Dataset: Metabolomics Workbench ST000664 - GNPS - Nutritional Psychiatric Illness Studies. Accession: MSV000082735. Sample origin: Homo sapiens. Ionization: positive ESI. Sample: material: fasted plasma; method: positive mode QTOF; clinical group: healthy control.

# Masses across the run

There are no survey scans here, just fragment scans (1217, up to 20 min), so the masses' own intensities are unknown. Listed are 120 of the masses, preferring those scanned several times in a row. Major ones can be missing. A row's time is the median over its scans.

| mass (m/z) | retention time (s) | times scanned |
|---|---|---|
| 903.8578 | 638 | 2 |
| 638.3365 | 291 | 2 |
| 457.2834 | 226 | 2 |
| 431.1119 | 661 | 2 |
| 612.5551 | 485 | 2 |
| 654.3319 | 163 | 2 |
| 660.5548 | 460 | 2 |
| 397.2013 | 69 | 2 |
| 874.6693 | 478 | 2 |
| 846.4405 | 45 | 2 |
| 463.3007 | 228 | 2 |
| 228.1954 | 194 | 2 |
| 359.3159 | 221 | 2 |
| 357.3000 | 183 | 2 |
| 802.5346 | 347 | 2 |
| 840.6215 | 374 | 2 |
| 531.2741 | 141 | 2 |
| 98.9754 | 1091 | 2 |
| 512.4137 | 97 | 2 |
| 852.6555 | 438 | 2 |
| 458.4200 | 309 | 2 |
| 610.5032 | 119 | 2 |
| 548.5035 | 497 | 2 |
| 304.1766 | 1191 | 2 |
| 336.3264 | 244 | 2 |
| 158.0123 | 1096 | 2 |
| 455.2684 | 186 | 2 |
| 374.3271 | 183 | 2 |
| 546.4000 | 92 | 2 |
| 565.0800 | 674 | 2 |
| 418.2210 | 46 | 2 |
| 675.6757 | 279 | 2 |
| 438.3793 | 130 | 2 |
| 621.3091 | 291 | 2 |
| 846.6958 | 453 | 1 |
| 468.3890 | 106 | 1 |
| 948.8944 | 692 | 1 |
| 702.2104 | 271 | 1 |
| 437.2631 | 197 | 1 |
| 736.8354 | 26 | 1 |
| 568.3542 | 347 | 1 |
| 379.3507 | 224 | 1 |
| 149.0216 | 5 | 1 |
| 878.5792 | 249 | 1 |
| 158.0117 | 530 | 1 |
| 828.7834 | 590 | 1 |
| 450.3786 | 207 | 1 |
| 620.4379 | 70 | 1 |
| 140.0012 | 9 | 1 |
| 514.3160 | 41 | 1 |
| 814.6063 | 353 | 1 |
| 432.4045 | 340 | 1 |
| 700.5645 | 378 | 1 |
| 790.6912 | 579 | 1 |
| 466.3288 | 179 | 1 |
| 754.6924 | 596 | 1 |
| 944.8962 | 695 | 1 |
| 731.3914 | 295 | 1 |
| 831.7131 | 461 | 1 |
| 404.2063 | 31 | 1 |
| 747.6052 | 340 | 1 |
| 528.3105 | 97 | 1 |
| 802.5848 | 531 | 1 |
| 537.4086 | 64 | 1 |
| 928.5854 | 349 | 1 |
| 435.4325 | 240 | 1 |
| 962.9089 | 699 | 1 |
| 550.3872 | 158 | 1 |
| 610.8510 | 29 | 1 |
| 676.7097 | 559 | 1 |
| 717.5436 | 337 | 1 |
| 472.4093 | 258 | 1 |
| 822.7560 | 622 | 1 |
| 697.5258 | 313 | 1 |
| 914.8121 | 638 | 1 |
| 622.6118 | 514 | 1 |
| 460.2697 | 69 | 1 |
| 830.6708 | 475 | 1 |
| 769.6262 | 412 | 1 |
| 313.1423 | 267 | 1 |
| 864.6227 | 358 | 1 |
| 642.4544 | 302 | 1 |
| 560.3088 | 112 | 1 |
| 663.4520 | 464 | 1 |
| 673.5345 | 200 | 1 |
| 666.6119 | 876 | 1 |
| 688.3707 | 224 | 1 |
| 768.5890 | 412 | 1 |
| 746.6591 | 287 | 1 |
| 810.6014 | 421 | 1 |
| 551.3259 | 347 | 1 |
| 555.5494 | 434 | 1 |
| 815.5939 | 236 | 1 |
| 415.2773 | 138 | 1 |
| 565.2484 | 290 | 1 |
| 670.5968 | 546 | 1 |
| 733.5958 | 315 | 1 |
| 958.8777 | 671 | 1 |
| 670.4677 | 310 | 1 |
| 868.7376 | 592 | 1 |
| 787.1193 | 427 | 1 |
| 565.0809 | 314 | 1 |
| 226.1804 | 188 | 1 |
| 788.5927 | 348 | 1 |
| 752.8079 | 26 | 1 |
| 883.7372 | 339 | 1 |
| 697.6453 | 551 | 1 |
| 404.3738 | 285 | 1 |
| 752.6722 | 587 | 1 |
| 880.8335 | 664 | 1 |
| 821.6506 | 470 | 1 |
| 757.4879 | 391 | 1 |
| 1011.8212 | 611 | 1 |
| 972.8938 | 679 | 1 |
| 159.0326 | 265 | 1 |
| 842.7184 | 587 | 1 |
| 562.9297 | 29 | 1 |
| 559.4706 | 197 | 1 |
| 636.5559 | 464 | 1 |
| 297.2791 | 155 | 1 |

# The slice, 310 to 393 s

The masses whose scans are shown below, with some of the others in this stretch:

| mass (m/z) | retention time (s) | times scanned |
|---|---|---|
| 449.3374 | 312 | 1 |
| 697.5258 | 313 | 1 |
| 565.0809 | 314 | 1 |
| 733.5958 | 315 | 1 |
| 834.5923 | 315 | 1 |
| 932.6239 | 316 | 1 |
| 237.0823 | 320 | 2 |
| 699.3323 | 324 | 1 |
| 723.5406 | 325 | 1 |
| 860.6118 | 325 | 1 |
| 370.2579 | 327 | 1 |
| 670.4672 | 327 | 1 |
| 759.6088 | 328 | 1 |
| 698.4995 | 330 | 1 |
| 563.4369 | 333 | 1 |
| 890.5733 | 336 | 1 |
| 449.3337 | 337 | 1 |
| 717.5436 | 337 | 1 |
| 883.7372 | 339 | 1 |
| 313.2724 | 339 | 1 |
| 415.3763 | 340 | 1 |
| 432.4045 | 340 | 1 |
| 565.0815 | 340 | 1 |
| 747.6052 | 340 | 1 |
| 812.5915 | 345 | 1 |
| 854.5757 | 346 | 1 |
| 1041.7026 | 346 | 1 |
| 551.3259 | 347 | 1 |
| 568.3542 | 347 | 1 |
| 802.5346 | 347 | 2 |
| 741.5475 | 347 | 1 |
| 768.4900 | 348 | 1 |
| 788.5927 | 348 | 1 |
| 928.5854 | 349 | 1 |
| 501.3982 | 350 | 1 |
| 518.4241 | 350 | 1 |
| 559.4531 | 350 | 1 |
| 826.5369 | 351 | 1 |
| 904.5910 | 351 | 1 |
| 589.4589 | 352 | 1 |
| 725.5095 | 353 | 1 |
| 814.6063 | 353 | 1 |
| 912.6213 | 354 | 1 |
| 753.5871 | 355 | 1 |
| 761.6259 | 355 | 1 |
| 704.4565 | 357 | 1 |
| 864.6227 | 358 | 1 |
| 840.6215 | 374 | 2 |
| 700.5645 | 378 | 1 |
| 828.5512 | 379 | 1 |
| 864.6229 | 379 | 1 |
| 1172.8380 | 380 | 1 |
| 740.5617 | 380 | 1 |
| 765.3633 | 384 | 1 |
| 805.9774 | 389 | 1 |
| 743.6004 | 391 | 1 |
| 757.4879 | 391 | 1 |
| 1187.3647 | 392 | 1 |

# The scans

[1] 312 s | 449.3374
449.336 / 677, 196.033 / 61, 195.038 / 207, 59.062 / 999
Tentative composition C29H46NaO2+. This ion alone may not settle the call. Much of the strong signal is not assigned to this ion.

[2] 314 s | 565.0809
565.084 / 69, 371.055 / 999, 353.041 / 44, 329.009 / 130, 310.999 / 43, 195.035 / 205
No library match. Ranked ion formulas (unconfirmed): C16H27N2O16P2+, score 0.25.

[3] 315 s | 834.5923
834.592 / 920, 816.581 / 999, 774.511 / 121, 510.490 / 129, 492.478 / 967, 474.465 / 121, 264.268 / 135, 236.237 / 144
A weak lead: Hex2Cer 32:1;O2, C44H83NO13, [M+H]+.
Annotated peaks: 236.237 C16H30N+; 264.268 C18H34N+; 474.465 C32H60NO+; 492.478 C32H62NO2+; 510.490 C32H64NO3+; 816.581 C44H82NO12+; 834.592 C44H84NO13+ (precursor)

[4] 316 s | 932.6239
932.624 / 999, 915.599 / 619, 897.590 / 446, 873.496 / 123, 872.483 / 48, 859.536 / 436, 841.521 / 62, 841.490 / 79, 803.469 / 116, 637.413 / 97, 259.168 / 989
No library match. Formula: undetermined. Precursor loses NH3 to 915.599, H2O + NH3 to 897.590.

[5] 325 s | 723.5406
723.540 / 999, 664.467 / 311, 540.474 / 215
A weak lead: SM 34:2;O2, C39H77N2O6P, [M+Na]+.
Annotated peaks: 664.467 C36H68NNaO6P+; 723.540 C39H77N2NaO6P+ (precursor)

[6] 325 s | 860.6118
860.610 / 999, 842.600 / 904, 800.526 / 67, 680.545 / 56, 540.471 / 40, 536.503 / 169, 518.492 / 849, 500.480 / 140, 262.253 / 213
A weak lead: Hex2Cer 34:2;O2, C46H85NO13, [M+H]+.
Annotated peaks: 262.253 C18H32N+; 518.492 C34H64NO2+; 536.503 C34H66NO3+; 680.545 C40H74NO7+; 842.600 C46H84NO12+; 860.610 C46H86NO13+ (precursor)

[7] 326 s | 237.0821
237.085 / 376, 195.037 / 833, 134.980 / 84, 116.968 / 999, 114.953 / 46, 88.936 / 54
Reads as inorganic or metal-containing ion.

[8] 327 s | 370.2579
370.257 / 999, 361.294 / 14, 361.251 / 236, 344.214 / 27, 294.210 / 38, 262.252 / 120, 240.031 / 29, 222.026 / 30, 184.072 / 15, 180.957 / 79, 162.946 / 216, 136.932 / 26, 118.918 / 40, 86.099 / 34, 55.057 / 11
Tentative composition C20H36NO5+. The call may need more than this one scan.

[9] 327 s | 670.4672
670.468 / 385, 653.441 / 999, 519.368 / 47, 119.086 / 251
Likely formula C40H60O7 ([M+NH4]+, ion C40H64NO7+).
Annotated peaks: 119.086 C9H11+; 519.368 C31H51O6+; 653.441 C40H61O7+; 670.468 C40H64NO7+ (precursor)

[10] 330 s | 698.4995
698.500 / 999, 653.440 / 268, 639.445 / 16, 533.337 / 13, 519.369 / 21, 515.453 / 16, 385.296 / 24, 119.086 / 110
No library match. Ranked ion formulas (unconfirmed): C42H68NO7+, score 0.42. Precursor loses C2H7N to 653.440. Fragments with one fitting formula: 119.086 C9H11+.

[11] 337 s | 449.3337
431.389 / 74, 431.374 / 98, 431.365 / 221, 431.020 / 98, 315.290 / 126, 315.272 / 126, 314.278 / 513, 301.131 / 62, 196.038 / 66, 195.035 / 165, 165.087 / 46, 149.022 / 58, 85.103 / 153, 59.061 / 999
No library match. Formula: undetermined. Fragments with one fitting formula: 85.103 C6H13+, 59.061 C2H7N2+.

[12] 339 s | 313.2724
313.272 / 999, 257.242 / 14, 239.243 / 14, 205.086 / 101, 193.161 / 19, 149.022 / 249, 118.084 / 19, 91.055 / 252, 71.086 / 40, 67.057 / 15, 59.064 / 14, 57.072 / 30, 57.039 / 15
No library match. Formula: undetermined. Fragments with one fitting formula: 91.055 C7H7+, 71.086 C5H11+. Often a marker: 91.055 (benzyl or tropylium); isomers are possible.

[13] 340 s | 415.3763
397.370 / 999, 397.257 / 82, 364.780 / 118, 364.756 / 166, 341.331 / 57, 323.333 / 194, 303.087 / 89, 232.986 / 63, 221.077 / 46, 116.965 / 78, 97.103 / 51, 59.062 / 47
A weak lead: MG 22:0, C25H50O4, [M+H]+. A better scan would help confirm this.
Annotated peaks: 323.333 C22H43O+; 397.370 C25H49O3+

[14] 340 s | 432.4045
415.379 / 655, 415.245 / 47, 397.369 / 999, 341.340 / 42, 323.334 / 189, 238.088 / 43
Elutes with scan 13, and together they fit one molecule, C25H50O4, as [M+H]+ there and [M+NH4]+ here. A weak lead: MG 22:0, C25H50O4, [M+NH4]+.
Annotated peaks: 323.334 C22H43O+; 341.340 C22H45O2+; 397.369 C25H49O3+; 415.379 C25H51O4+

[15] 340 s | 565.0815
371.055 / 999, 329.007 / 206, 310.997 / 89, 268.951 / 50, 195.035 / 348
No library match. Ranked ion formulas (unconfirmed): C27H22N2O8PS+, score 0.11.

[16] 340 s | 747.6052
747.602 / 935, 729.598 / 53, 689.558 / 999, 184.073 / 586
Likely the lipid SM 36:1;O3 (C41H83N2O7P, [M+H]+). A better scan would help confirm this.
Annotated peaks: 184.073 C5H15NO4P+; 689.558 C38H78N2O6P+; 747.602 C41H84N2O7P+ (precursor)

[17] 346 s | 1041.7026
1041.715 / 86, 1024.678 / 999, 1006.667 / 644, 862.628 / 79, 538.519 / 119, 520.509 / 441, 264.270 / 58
Likely formula C52H97NO18 ([M+NH4]+, ion C52H101N2O18+).
Annotated peaks: 264.270 C18H34N+; 862.628 C46H88NO13+; 1006.667 C52H96NO17+; 1024.678 C52H98NO18+; 1041.715 C52H101N2O18+ (precursor)

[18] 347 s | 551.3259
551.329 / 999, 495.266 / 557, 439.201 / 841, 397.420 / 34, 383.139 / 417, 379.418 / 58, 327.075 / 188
Tentatively bis(2,4-ditert-butylphenyl) phenyl phosphate, CC(C)(C)c1ccc(OP(=O)(Oc2ccccc2)Oc2ccc(C(C)(C)C)cc2C(C)(C)C)c(C(C)(C)C)c1 (C34H47O4P, [M+H]+).
Annotated peaks: 383.139 C22H24O4P+; 439.201 C26H32O4P+; 495.266 C30H40O4P+; 551.329 C34H48O4P+ (precursor)
Chance of each structure for C34H47O4P [M+H]+: bis(2,4-ditert-butylphenyl) phenyl phosphate, CC(C)(C)c1ccc(OP(=O)(Oc2ccccc2)Oc2ccc(C(C)(C)C)cc2C(C)(C)C)c(C(C)(C)C)c1, p=55%; none of these, p=45%

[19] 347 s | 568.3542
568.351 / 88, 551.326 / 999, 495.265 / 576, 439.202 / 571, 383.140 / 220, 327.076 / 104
Comes out with scan 18, and together they fit one molecule, C34H47O4P, as [M+H]+ there and [M+NH4]+ here. So this ion is probably C34H51NO4P+.
Annotated peaks: 327.076 C18H16O4P+; 383.140 C22H24O4P+; 439.202 C26H32O4P+; 495.265 C30H40O4P+; 551.326 C34H48O4P+; 568.351 C34H51NO4P+ (precursor)
Chance of each structure for C34H47O4P [M+NH4]+: bis(2,4-ditert-butylphenyl) phenyl phosphate, CC(C)(C)c1ccc(OP(=O)(Oc2ccccc2)Oc2ccc(C(C)(C)C)cc2C(C)(C)C)c(C(C)(C)C)c1, p=22%; CC(C)(C)c1ccc(OP(=O)(Oc2ccc(C(C)(C)C)cc2)Oc2ccc(C(C)(C)C)cc2C(C)(C)C)cc1 (in silico), p=12%; none of these, p=66%

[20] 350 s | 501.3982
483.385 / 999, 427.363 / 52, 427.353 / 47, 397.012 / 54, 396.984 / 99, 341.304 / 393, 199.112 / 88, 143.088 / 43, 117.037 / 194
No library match. Ranked ion formulas (unconfirmed): C29H57O4S+, score 0.36. Precursor loses H2O to 483.385.

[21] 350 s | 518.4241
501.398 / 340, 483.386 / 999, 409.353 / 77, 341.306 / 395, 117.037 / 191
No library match. Ranked ion formulas (unconfirmed): C29H60NO4S+, score 0.68; C32H56NO4+, score 0.32. Assuming C29H60NO4S+: assigned product ions: 501.398 C29H57O4S+, 483.386 C29H55O3S+, 409.353 C26H49OS+, 341.306 C21H41O3+, 117.037 C5H9OS+. Precursor loses NH3 to 501.398, H2O + NH3 to 483.386.

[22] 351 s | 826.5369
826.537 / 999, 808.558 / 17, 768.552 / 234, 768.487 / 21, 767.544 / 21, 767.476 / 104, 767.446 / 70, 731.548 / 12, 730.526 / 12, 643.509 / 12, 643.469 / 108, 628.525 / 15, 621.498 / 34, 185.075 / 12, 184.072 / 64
Tentative composition C48H77NO8P+.

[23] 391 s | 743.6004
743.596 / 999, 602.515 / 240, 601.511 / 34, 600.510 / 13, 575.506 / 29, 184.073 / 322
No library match. Ranked ion formulas (unconfirmed): C42H84N2O6P+, score 0.11.

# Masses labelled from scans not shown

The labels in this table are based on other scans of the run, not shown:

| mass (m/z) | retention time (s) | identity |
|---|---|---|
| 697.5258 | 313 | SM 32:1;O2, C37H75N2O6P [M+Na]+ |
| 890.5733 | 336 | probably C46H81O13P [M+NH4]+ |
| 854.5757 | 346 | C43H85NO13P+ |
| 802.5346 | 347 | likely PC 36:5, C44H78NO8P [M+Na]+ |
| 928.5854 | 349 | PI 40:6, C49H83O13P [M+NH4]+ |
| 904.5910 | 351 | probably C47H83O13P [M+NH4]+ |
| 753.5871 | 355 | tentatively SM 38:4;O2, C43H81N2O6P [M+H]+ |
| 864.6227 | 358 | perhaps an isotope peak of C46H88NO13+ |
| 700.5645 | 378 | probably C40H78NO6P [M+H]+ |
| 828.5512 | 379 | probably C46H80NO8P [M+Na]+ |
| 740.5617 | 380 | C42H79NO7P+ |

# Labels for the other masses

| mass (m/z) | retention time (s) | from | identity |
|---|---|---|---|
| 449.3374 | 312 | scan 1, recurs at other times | tentatively C29H46NaO2+ (the spectrum may be mixed) (perhaps background, or a peak's tail) |
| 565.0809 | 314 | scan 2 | unknown |
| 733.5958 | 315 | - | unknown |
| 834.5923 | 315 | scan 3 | tentatively Hex2Cer 32:1;O2, C44H83NO13 [M+H]+ |
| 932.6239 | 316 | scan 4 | unknown |
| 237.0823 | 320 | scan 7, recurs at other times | probably an inorganic or metal-containing ion (perhaps background, or a peak's tail) |
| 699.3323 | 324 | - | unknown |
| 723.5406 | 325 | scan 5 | tentatively SM 34:2;O2, C39H77N2O6P [M+Na]+ |
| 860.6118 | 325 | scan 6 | tentatively Hex2Cer 34:2;O2, C46H85NO13 [M+H]+ |
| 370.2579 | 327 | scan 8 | tentatively C20H36NO5+ |
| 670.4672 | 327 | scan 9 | probably C40H60O7 [M+NH4]+ |
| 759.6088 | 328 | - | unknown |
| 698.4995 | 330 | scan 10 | unknown |
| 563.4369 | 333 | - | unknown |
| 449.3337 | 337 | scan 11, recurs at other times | unknown (perhaps background, or a peak's tail) |
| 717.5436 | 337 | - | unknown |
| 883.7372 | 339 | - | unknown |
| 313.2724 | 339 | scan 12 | unknown |
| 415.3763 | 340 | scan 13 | tentatively MG 22:0, C25H50O4 [M+H]+ |
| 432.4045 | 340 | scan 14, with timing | probably [M+NH4]+ of the molecule that gives 415.3763 (tentatively MG 22:0) |
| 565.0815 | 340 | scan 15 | unknown |
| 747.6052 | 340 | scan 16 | likely SM 36:1;O3, C41H83N2O7P [M+H]+ |
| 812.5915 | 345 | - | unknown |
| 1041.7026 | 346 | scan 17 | probably C52H97NO18 [M+NH4]+ |
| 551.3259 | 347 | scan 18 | tentatively bis(2,4-ditert-butylphenyl) phenyl phosphate, C34H47O4P [M+H]+, usually a lab contaminant |
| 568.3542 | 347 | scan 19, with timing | probably [M+NH4]+ of the molecule that gives 551.3259 (tentatively bis(2,4-ditert-butylphenyl) phenyl phosphate), usually a lab contaminant |
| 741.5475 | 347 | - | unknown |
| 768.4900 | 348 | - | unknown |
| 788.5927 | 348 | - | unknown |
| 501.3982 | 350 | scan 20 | unknown |
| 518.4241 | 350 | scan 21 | unknown |
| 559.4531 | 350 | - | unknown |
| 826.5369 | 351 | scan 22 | tentatively C48H77NO8P+ |
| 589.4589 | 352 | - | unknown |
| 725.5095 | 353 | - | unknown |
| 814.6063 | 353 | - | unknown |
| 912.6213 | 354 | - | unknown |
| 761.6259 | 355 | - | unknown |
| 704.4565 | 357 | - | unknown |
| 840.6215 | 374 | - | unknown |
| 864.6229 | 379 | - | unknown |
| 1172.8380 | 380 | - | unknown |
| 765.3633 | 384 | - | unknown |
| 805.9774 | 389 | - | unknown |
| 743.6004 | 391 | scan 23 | unknown |
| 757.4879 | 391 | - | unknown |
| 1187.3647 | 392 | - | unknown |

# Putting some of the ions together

- At 340 s, 2 masses probably come from one molecule, tentatively MG 22:0 (C25H50O4): 415.3763 [M+H]+ and 432.4045 [M+NH4]+.
- At 347 s, 2 masses probably come from one molecule, tentatively bis(2,4-ditert-butylphenyl) phenyl phosphate (C34H47O4P), usually a lab contaminant: 551.3259 [M+H]+ and 568.3542 [M+NH4]+.